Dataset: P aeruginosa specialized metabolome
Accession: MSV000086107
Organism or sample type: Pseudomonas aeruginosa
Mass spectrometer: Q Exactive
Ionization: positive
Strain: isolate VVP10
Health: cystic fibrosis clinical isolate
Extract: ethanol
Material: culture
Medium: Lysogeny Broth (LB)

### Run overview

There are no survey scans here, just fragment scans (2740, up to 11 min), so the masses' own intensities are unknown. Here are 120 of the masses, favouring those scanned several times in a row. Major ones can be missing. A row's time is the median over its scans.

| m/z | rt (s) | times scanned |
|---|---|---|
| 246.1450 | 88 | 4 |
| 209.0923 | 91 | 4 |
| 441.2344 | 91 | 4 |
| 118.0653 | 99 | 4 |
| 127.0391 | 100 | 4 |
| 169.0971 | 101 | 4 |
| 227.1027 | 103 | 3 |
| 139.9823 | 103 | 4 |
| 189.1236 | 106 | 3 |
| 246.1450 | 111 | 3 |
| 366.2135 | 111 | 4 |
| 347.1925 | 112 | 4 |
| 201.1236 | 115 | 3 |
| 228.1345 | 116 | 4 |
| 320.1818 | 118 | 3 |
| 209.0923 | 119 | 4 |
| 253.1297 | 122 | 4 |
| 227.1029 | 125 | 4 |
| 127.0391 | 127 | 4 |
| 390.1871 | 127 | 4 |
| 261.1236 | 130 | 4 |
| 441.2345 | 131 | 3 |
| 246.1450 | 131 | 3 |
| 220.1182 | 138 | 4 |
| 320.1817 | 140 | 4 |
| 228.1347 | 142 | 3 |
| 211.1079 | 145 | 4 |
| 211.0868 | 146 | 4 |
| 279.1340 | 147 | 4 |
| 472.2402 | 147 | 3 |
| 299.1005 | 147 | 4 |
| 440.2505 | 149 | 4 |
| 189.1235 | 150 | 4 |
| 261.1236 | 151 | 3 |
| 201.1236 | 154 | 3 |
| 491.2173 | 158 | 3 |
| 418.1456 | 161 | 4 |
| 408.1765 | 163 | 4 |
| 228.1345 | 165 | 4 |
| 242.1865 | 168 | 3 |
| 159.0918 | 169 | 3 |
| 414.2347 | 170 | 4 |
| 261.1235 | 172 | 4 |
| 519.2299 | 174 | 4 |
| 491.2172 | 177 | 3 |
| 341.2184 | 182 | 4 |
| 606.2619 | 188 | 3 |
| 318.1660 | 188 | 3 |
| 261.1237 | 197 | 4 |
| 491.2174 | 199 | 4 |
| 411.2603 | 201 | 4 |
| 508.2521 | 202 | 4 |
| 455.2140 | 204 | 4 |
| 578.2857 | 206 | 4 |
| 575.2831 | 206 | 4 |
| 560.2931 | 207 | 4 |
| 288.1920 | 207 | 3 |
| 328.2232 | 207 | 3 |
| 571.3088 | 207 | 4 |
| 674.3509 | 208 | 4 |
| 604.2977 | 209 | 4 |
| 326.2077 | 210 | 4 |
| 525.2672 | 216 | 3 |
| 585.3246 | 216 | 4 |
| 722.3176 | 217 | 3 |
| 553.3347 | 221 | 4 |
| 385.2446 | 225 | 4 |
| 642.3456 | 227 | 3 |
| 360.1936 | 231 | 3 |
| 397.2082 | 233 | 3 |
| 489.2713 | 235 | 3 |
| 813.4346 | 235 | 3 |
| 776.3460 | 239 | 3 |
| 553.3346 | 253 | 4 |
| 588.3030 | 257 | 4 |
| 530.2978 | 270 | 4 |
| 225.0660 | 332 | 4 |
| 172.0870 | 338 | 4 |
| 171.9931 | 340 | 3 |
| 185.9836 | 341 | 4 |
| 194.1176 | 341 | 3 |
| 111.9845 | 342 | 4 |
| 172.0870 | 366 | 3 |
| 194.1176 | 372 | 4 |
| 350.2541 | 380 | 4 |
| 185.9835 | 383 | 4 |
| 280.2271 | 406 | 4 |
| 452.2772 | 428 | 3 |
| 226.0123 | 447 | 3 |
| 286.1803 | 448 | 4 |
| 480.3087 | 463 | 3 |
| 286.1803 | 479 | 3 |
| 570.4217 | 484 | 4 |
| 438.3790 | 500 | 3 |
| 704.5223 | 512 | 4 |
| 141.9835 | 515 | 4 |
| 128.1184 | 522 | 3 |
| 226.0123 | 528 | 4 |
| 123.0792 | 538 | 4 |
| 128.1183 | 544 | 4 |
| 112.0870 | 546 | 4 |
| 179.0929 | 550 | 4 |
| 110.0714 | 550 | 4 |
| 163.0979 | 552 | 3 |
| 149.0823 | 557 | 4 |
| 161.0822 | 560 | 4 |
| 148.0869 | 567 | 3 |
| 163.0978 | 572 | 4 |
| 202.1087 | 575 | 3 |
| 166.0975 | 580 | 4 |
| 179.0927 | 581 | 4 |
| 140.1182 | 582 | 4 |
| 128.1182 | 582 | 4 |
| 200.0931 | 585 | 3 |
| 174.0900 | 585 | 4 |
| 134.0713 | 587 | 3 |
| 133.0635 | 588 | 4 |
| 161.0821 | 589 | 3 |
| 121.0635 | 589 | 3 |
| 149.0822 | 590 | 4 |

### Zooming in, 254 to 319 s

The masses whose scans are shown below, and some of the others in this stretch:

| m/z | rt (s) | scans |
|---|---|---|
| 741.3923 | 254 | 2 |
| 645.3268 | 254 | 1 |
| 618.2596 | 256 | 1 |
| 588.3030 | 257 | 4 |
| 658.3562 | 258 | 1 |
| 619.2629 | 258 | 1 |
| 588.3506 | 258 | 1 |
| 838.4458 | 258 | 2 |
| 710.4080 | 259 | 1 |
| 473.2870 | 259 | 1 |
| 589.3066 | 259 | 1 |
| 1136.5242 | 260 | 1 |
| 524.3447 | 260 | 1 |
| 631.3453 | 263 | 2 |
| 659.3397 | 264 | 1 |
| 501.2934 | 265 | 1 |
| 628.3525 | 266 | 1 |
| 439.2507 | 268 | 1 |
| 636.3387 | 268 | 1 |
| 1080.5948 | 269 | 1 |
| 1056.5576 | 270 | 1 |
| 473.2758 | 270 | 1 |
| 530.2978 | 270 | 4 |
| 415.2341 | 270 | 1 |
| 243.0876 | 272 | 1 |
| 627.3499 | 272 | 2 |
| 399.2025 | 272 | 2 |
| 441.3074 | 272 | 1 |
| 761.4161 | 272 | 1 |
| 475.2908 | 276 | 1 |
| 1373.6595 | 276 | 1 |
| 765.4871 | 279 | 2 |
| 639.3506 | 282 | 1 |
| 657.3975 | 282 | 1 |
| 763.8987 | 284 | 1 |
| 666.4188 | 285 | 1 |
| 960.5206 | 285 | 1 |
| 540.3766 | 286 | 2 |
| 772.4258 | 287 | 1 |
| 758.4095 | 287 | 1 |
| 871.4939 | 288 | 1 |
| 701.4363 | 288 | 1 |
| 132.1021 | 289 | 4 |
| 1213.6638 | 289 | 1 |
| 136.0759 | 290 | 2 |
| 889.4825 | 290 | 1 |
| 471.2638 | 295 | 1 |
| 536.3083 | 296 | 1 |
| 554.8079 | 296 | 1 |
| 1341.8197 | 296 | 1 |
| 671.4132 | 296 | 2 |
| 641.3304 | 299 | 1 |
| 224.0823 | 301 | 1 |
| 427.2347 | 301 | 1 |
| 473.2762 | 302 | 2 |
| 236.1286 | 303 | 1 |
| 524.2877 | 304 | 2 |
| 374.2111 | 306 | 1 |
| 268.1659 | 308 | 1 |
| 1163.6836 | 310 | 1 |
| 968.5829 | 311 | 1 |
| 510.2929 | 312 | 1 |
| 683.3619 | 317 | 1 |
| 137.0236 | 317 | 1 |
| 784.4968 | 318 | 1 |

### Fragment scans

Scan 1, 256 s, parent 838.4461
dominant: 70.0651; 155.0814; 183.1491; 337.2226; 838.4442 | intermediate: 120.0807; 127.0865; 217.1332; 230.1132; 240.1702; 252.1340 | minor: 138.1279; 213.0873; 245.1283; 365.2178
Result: [M+H]+ of C41H59N9O10; a weak lead is CCC(C)C(NC(=O)C1CCCN1C(=O)CNC(=O)C1CCCN1C(=O)C(Cc1ccccc1)NC(=O)C1CCCN1)C(=O)N1CCCC1C(=O)NC(CC(N)=O)C(=O)O or something close to it. Estimated probability 0.51. Class: Peptidomimetics.
Possible structures for C41H59N9O10 [M+H]+ (probability):
  CCC(C)C(NC(=O)C1CCCN1C(=O)CNC(=O)C1CCCN1C(=O)C(Cc1ccccc1)NC(=O)C1CCCN1)C(=O)N1CCCC1C(=O)NC(CC(N)=O)C(=O)O, p=42%
  CC(C)CC(NC(=O)C1CCCN1C(=O)CNC(=O)C1CCCN1C(=O)C(Cc1ccccc1)NC(=O)C1CCCN1)C(=O)N1CCCC1C(=O)NC(CC(N)=O)C(=O)O (in silico), p=3%
  none of these, p=55%
Assigned peaks:
  70.0651 C4H8N+
  120.0807 C8H10N+
  127.0865 C6H11N2O+
  155.0814 C7H11N2O2+
  183.1491 C10H19N2O+
  217.1332 C13H17N2O+
  230.1132 C9H16N3O4+
  240.1702 C12H22N3O2+
  245.1283 C14H17N2O2+
  252.1340 C12H18N3O3+
  838.4442 C41H60N9O10+ (precursor)

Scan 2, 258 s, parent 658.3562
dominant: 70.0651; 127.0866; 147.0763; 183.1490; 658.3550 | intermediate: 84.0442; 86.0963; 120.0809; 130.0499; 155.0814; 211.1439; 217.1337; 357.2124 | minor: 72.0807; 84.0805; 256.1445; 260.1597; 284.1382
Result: Ion C32H48N7O8+, likely [M+H]+ of C32H47N7O8; structure open. Estimated probability 0.80. Class: Polypeptides.
Assigned peaks:
  70.0651 C4H8N+
  84.0442 C4H6NO+
  86.0963 C5H12N+
  120.0809 C8H10N+
  127.0866 C6H11N2O+
  130.0499 C5H8NO3+
  147.0763 C5H11N2O3+
  155.0814 C7H11N2O2+
  183.1490 C10H19N2O+
  211.1439 C11H19N2O2+
  217.1337 C13H17N2O+
  260.1597 C11H22N3O4+
  357.2124 C16H29N4O5+
  658.3550 C32H48N7O8+ (precursor)

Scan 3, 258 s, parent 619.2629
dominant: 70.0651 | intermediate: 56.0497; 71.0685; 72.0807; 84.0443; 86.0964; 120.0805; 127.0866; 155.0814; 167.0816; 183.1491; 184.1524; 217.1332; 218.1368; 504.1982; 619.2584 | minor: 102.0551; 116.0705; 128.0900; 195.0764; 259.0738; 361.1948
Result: Tentative composition C29H40N5O8S+. The selected precursor is its M+1 isotope peak. Estimated probability 0.71.

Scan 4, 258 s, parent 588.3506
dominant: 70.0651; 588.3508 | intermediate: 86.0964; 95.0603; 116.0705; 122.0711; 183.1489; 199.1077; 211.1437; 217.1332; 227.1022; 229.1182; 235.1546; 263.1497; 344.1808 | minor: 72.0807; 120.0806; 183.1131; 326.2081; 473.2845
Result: Ion C29H46N7O6+, likely [M+H]+ of C29H45N7O6; structure open. Estimated probability 0.75.
Assigned peaks:
  70.0651 C4H8N+
  86.0964 C5H12N+
  95.0603 C5H7N2+
  116.0705 C5H10NO2+
  120.0806 C8H10N+
  122.0711 C6H8N3+
  183.1489 C10H19N2O+
  199.1077 C9H15N2O3+
  211.1437 C11H19N2O2+
  217.1332 C13H17N2O+
  227.1022 C10H15N2O4+
  229.1182 C10H17N2O4+
  344.1808 C15H26N3O6+
  588.3508 C29H46N7O6+ (precursor)

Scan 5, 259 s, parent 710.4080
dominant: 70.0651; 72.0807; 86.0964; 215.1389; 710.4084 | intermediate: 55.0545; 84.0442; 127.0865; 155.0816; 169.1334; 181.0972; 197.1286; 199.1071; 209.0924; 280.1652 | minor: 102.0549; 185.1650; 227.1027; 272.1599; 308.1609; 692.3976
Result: Likely CC(C)CC(NC(=O)C(NC(=O)C1CCCN1C(=O)C(N)CCC(=O)O)C(C)C)C(=O)NCC(=O)N1CCCC1C(=O)NC(C(=O)O)C(C)C or a close isomer (C33H55N7O10, [M+H]+). Estimated probability 0.74.
Assigned peaks:
  55.0545 C4H7+
  70.0651 C4H8N+
  72.0807 C4H10N+
  84.0442 C4H6NO+
  86.0964 C5H12N+
  127.0865 C6H11N2O+
  155.0816 C7H11N2O2+
  169.1334 C9H17N2O+
  181.0972 C9H13N2O2+
  197.1286 C10H17N2O2+
  199.1071 C9H15N2O3+
  209.0924 C10H13N2O3+
  215.1389 C10H19N2O3+
  272.1599 C12H22N3O4+
  280.1652 C14H22N3O3+
  710.4084 C33H56N7O10+ (precursor)

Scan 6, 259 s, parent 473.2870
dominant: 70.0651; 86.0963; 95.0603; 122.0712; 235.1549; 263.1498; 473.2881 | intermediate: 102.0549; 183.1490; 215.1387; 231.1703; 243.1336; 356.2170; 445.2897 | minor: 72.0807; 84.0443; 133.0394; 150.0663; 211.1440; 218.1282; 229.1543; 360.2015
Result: By mass alone: 122.0712 C6H8N3+, 102.0549 C4H8NO2+, 95.0603 C5H7N2+, 86.0963 C5H12N+, 84.0443 C4H6NO+, 72.0807 C4H10N+, 70.0651 C4H8N+. Candidate ion formulas, none certain: C24H37N6O4+ 0.22. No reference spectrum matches.

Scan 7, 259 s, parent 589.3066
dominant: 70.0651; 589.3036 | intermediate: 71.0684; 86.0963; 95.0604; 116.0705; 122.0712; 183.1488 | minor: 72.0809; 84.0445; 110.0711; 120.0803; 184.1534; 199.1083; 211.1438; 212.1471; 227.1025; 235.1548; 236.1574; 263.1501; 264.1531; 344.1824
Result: Tentative composition C29H42N5O8+. The selected precursor is its M+1 isotope peak. Estimated probability 0.73.

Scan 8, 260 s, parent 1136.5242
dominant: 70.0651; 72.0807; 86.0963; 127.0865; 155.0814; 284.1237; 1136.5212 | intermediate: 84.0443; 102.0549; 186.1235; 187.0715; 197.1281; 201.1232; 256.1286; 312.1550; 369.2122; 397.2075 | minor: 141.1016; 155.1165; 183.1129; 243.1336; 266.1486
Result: By mass alone: 155.0814 C7H11N2O2+, 127.0865 C6H11N2O+, 102.0549 C4H8NO2+, 86.0963 C5H12N+, 84.0443 C4H6NO+, 72.0807 C4H10N+, 70.0651 C4H8N+. Formula: undetermined. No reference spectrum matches.

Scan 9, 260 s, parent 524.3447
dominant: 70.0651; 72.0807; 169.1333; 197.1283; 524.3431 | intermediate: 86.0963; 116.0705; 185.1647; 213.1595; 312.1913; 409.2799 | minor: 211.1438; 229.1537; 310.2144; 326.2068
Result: [M+H]+ of C26H45N5O6; a weak lead is CC(C)CC(NC(=O)C(N)C(C)C)C(=O)N1CCCC1C(=O)NC(C(=O)N1CCCC1C(=O)O)C(C)C or something close to it. Estimated probability 0.61. Class: Polypeptides.
Assigned peaks:
  70.0651 C4H8N+
  72.0807 C4H10N+
  86.0963 C5H12N+
  116.0705 C5H10NO2+
  169.1333 C9H17N2O+
  185.1647 C10H21N2O+
  197.1283 C10H17N2O2+
  213.1595 C11H21N2O2+
  312.1913 C15H26N3O4+
  326.2068 C16H28N3O4+
  409.2799 C21H37N4O4+
  524.3431 C26H46N5O6+ (precursor)

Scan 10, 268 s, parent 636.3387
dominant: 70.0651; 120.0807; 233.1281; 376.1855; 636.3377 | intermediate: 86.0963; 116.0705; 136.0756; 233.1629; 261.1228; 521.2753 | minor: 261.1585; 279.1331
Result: Ion C34H46N5O7+, likely [M+H]+ of C34H45N5O7; structure open. Estimated probability 0.99.
Possible structures for C34H45N5O7 [M+H]+ (probability):
  CCC(C)C(NC(=O)C(N)Cc1ccccc1)C(=O)N1CCCC1C(=O)NC(Cc1ccc(O)cc1)C(=O)N1CCCC1C(=O)O (in silico), p=7%
  CC(C)CC(NC(=O)C(N)Cc1ccccc1)C(=O)N1CCCC1C(=O)NC(Cc1ccc(O)cc1)C(=O)N1CCCC1C(=O)O (in silico), p=3%
  none of these, p=90%
Assigned peaks:
  70.0651 C4H8N+
  86.0963 C5H12N+
  116.0705 C5H10NO2+
  120.0807 C8H10N+
  136.0756 C8H10NO+
  233.1281 C13H17N2O2+
  261.1228 C14H17N2O3+
  376.1855 C19H26N3O5+
  521.2753 C29H37N4O5+
  636.3377 C34H46N5O7+ (precursor)

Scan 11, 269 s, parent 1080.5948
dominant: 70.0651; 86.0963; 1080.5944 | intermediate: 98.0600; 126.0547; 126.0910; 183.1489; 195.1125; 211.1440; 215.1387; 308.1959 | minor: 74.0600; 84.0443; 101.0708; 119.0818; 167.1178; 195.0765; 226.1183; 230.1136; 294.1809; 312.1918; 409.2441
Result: By mass alone: 126.0910 C7H12NO+, 126.0547 C6H8NO2+, 98.0600 C5H8NO+, 86.0963 C5H12N+, 70.0651 C4H8N+. Formula: undetermined. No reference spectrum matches.

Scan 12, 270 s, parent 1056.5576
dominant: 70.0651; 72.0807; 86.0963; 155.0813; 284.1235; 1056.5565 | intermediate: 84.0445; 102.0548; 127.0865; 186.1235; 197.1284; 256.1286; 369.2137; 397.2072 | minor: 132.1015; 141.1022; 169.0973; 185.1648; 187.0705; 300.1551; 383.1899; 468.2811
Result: Tentative composition C46H78N11O17+. Estimated probability 0.60.
Assigned peaks:
  70.0651 C4H8N+
  72.0807 C4H10N+
  84.0445 C4H6NO+
  86.0963 C5H12N+
  102.0548 C4H8NO2+
  127.0865 C6H11N2O+
  132.1015 C6H14NO2+
  155.0813 C7H11N2O2+
  186.1235 C8H16N3O2+
  187.0705 C7H11N2O4+
  197.1284 C10H17N2O2+
  256.1286 C11H18N3O4+
  284.1235 C12H18N3O5+
  1056.5565 C46H78N11O17+ (precursor)

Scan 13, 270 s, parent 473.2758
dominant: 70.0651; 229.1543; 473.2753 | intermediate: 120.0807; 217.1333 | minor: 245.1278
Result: The ion is C25H37N4O5+. Estimated probability 0.94. Class: Polypeptides.
Assigned peaks:
  70.0651 C4H8N+
  120.0807 C8H10N+
  217.1333 C13H17N2O+
  229.1543 C11H21N2O3+
  473.2753 C25H37N4O5+ (precursor)

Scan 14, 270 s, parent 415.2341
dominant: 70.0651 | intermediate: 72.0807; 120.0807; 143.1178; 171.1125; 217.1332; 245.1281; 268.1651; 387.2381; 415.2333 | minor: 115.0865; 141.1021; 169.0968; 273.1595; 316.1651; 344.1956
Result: Ion C22H31N4O4+, likely [M+H]+ of C22H30N4O4; structure open. Estimated probability 0.97. Class: Carboxylic acids and derivatives.
Possible structures for C22H30N4O4 [M+H]+ (probability):
  CC1NC(=O)C(C(C)C)NC(=O)C(Cc2ccccc2)NC(=O)C2CCCN2C1=O (in silico), p=6%
  CC1NC(=O)C2CCCN2C(=O)C(Cc2ccccc2)NC(=O)C(C(C)C)NC1=O (in silico), p=6%
  none of these, p=88%
Assigned peaks:
  70.0651 C4H8N+
  72.0807 C4H10N+
  120.0807 C8H10N+
  143.1178 C7H15N2O+
  171.1125 C8H15N2O2+
  217.1332 C13H17N2O+
  245.1281 C14H17N2O2+
  268.1651 C13H22N3O3+
  387.2381 C21H31N4O3+ loss of CO
  415.2333 C22H31N4O4+ (precursor)

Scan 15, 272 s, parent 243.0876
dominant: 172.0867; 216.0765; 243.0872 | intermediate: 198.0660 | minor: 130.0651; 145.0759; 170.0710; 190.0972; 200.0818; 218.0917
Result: [M+H]+ of lumichrome (C12H10N4O2); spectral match. Cc1cc2nc3[nH]c(=O)[nH]c(=O)c3nc2cc1C.
Assigned peaks:
  130.0651 C9H8N+
  145.0759 C9H9N2+ loss of C3H2N2O2
  170.0710 C10H8N3+ loss of C2H3NO2
  172.0867 C10H10N3+ loss of C2HNO2
  198.0660 C11H8N3O+ loss of CH3NO
  200.0818 C11H10N3O+ loss of HNCO
  216.0765 C11H10N3O2+ loss of HCN
  243.0872 C12H11N4O2+ (precursor)

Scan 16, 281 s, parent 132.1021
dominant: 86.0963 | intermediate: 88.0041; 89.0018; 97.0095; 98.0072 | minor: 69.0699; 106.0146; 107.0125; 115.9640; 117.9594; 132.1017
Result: Ion C6H14NO2+, likely [M+H]+ of C6H13NO2; structure open. Estimated probability 1.00. Class: Carboxylic acids and derivatives.
Possible structures for C6H13NO2 [M+H]+ (probability):
  Leucine, CC(C)CC(N)C(=O)O, p=13%
  Isoleucine, CCC(C)C(N)C(=O)O, p=6%
  Norleucine, CCCCC(N)C(=O)O, p=4%
  none of these, p=77%
Assigned peaks:
  86.0963 C5H12N+ loss of CH2O2
  132.1017 C6H14NO2+ (precursor)

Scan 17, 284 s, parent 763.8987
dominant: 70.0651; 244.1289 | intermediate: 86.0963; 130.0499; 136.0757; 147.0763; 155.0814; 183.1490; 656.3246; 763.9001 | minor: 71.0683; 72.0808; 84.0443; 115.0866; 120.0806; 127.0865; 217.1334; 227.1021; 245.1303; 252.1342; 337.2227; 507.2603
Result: By mass alone: 155.0814 C7H11N2O2+, 147.0763 C5H11N2O3+, 136.0757 C8H10NO+, 130.0499 C5H8NO3+, 86.0963 C5H12N+, 70.0651 C4H8N+. Formula: undetermined. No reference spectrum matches.

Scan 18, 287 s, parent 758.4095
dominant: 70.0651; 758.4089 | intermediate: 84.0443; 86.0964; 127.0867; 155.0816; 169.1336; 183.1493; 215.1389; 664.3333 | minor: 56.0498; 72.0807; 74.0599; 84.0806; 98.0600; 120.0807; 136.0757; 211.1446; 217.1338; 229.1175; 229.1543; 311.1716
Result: Ion C37H56N7O10+, likely [M+H]+ of C37H55N7O10; structure open. Estimated probability 0.76. Class: Polypeptides.
Assigned peaks:
  70.0651 C4H8N+
  84.0443 C4H6NO+
  86.0964 C5H12N+
  127.0867 C6H11N2O+
  155.0816 C7H11N2O2+
  169.1336 C9H17N2O+
  183.1493 C10H19N2O+
  211.1446 C11H19N2O2+
  215.1389 C10H19N2O3+
  229.1543 C11H21N2O3+
  664.3333 C35H46N5O8+
  758.4089 C37H56N7O10+ (precursor)

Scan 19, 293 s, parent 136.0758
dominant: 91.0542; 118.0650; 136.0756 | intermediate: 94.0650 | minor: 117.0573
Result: The ion is C8H10NO+. Estimated probability 1.00. Class: Organooxygen compounds.
Assigned peaks:
  91.0542 C7H7+ loss of CH3NO
  94.0650 C6H8N+ loss of C2H2O
  118.0650 C8H8N+ loss of H2O
  136.0756 C8H10NO+ (precursor)

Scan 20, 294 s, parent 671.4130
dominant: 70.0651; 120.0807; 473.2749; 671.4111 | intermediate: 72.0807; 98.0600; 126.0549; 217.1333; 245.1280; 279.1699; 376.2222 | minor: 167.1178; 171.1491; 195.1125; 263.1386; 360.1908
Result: [M+H]+ of C35H54N6O7; a weak lead is CC(C)CC(NC(=O)C(Cc1ccccc1)NC(=O)C1CCCN1C(=O)C1CCCN1C(=O)C(NC(=O)C(N)C(C)C)C(C)C)C(=O)O or something close to it. Estimated probability 0.61. Class: Polypeptides.
Assigned peaks:
  70.0651 C4H8N+
  72.0807 C4H10N+
  98.0600 C5H8NO+
  120.0807 C8H10N+
  126.0549 C6H8NO2+
  217.1333 C13H17N2O+
  245.1280 C14H17N2O2+
  279.1699 C15H23N2O3+
  360.1908 C19H26N3O4+
  376.2222 C20H30N3O4+
  473.2749 C25H37N4O5+
  671.4111 C35H55N6O7+ (precursor)

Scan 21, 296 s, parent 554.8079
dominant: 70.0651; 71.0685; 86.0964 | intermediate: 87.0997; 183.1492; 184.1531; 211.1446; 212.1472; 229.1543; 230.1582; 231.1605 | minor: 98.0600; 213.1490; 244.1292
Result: By mass alone: 86.0964 C5H12N+, 70.0651 C4H8N+. Formula: undetermined. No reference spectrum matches.

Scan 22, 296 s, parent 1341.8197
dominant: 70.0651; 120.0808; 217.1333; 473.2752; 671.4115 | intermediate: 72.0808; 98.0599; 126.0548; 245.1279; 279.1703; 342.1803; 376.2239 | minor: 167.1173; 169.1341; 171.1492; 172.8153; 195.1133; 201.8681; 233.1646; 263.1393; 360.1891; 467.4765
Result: Comes out with scan 20, and the two masses fit one molecule, C35H54N6O7, as [M+H]+ there and [2M+H]+ here. The ion is then C70H109N12O14+.
Assigned peaks:
  70.0651 C4H8N+
  72.0808 C4H10N+
  98.0599 C5H8NO+
  120.0808 C8H10N+
  126.0548 C6H8NO2+
  171.1492 C9H19N2O+
  195.1133 C10H15N2O2+
  217.1333 C13H17N2O+
  245.1279 C14H17N2O2+
  279.1703 C15H23N2O3+
  342.1803 C19H24N3O3+
  360.1891 C15H22N9O2+

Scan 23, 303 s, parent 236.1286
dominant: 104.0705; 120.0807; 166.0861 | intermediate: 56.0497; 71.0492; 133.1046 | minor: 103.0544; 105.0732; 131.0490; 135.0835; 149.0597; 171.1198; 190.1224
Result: [M+H]+, C13H17NO3, CCCC(=O)NC(Cc1ccccc1)C(=O)O, Phe-C4:0 [level 2].
Assigned peaks:
  71.0492 C4H7O+ (*C(=O)CCC)
  103.0544 C8H7+
  120.0807 C8H10N+ phenylalanine immonium
  131.0490 C9H7O+
  149.0597 C9H9O2+ (*C(Cc1ccccc1)C(=O)O)
  166.0861 C9H12NO2+ (*NC(Cc1ccccc1)C(=O)O)
  190.1224 C12H16NO+ loss of CH2O2

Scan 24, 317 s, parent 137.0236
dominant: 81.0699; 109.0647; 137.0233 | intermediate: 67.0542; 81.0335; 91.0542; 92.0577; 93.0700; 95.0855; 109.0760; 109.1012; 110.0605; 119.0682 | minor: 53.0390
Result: By mass alone: 81.0335 C5H5O+. Formula: undetermined. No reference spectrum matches.

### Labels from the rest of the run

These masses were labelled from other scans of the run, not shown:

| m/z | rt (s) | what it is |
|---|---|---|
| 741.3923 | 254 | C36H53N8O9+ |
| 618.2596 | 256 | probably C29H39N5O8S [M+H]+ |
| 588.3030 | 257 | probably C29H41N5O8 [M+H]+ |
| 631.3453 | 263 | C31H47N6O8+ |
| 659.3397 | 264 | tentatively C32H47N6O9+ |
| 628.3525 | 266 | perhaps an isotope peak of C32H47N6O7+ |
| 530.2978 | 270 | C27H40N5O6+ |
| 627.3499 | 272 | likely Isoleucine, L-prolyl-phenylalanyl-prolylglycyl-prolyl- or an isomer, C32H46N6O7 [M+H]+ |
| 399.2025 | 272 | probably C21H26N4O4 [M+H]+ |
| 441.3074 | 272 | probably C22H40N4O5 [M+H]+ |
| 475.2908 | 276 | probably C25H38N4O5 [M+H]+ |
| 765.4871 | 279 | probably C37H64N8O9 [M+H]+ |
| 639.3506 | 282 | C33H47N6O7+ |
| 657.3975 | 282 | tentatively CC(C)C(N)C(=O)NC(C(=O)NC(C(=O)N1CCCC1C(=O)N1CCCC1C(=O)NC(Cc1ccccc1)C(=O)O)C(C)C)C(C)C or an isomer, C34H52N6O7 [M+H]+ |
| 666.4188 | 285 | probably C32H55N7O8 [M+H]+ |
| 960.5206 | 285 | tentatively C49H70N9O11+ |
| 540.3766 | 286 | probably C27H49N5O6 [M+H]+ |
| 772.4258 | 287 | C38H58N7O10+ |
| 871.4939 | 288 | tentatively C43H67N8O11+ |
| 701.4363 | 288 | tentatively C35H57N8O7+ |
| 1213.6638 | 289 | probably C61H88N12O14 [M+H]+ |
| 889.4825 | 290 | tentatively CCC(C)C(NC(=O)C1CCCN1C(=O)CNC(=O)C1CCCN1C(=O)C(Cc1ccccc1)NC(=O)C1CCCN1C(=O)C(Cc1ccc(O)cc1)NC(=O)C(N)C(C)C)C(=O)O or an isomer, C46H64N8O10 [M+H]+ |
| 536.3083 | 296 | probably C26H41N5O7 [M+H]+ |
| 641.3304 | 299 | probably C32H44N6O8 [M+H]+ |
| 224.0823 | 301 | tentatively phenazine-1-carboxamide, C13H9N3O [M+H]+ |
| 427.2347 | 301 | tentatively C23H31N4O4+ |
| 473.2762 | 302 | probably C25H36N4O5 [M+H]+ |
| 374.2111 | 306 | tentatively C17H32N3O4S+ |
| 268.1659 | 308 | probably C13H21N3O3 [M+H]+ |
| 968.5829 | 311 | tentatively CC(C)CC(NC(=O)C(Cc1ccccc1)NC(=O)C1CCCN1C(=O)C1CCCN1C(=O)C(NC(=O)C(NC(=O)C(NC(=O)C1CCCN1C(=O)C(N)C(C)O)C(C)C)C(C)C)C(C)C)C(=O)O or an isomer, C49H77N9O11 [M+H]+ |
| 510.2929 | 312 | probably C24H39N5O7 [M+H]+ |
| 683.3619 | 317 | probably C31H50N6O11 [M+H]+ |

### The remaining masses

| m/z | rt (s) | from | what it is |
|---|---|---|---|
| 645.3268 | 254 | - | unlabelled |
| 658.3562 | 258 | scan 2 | probably C32H47N7O8 [M+H]+ |
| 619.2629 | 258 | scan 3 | perhaps an isotope peak of C29H40N5O8S+ |
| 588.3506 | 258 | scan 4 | probably C29H45N7O6 [M+H]+ |
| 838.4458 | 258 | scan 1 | tentatively CCC(C)C(NC(=O)C1CCCN1C(=O)CNC(=O)C1CCCN1C(=O)C(Cc1ccccc1)NC(=O)C1CCCN1)C(=O)N1CCCC1C(=O)NC(CC(N)=O)C(=O)O or an isomer, C41H59N9O10 [M+H]+ |
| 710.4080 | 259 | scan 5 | likely CC(C)CC(NC(=O)C(NC(=O)C1CCCN1C(=O)C(N)CCC(=O)O)C(C)C)C(=O)NCC(=O)N1CCCC1C(=O)NC(C(=O)O)C(C)C or an isomer, C33H55N7O10 [M+H]+ |
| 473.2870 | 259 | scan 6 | unlabelled |
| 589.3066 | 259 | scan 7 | perhaps an isotope peak of C29H42N5O8+ |
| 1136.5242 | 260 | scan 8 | unlabelled |
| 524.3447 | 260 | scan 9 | tentatively CC(C)CC(NC(=O)C(N)C(C)C)C(=O)N1CCCC1C(=O)NC(C(=O)N1CCCC1C(=O)O)C(C)C or an isomer, C26H45N5O6 [M+H]+ |
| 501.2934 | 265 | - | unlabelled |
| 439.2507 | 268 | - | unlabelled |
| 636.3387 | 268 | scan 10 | probably C34H45N5O7 [M+H]+ |
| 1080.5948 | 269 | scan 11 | unlabelled |
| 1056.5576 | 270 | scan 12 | tentatively C46H78N11O17+ |
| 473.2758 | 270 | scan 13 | C25H37N4O5+ |
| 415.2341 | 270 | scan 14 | probably C22H30N4O4 [M+H]+ |
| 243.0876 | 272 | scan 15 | putatively lumichrome, C12H10N4O2 [M+H]+ |
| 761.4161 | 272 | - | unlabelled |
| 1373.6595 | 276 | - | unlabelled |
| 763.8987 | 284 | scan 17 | unlabelled |
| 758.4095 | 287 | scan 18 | probably C37H55N7O10 [M+H]+ |
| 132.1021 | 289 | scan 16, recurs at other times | probably C6H13NO2 [M+H]+ (perhaps background, or a peak's tail) |
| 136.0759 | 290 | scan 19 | C8H10NO+ |
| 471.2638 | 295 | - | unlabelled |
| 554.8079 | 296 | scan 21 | unlabelled |
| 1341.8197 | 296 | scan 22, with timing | probably [2M+H]+ of the molecule that gives 671.4132 (C35H54N6O7) |
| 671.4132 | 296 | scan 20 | tentatively CC(C)CC(NC(=O)C(Cc1ccccc1)NC(=O)C1CCCN1C(=O)C1CCCN1C(=O)C(NC(=O)C(N)C(C)C)C(C)C)C(=O)O or an isomer, C35H54N6O7 [M+H]+ |
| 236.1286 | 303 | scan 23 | putatively Phe-C4:0, C13H17NO3 [M+H]+ |
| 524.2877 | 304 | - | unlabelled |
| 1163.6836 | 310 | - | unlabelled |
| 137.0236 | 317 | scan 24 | unlabelled |
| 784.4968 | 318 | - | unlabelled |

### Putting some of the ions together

- At 296 s, 2 masses probably come from one molecule, tentatively CC(C)CC(NC(=O)C(Cc1ccccc1)NC(=O)C1CCCN1C(=O)C1CCCN1C(=O)C(NC(=O)C(N)C(C)C)C(C)C)C(=O)O or an isomer (C35H54N6O7): 671.4132 [M+H]+ and 1341.8197 [2M+H]+.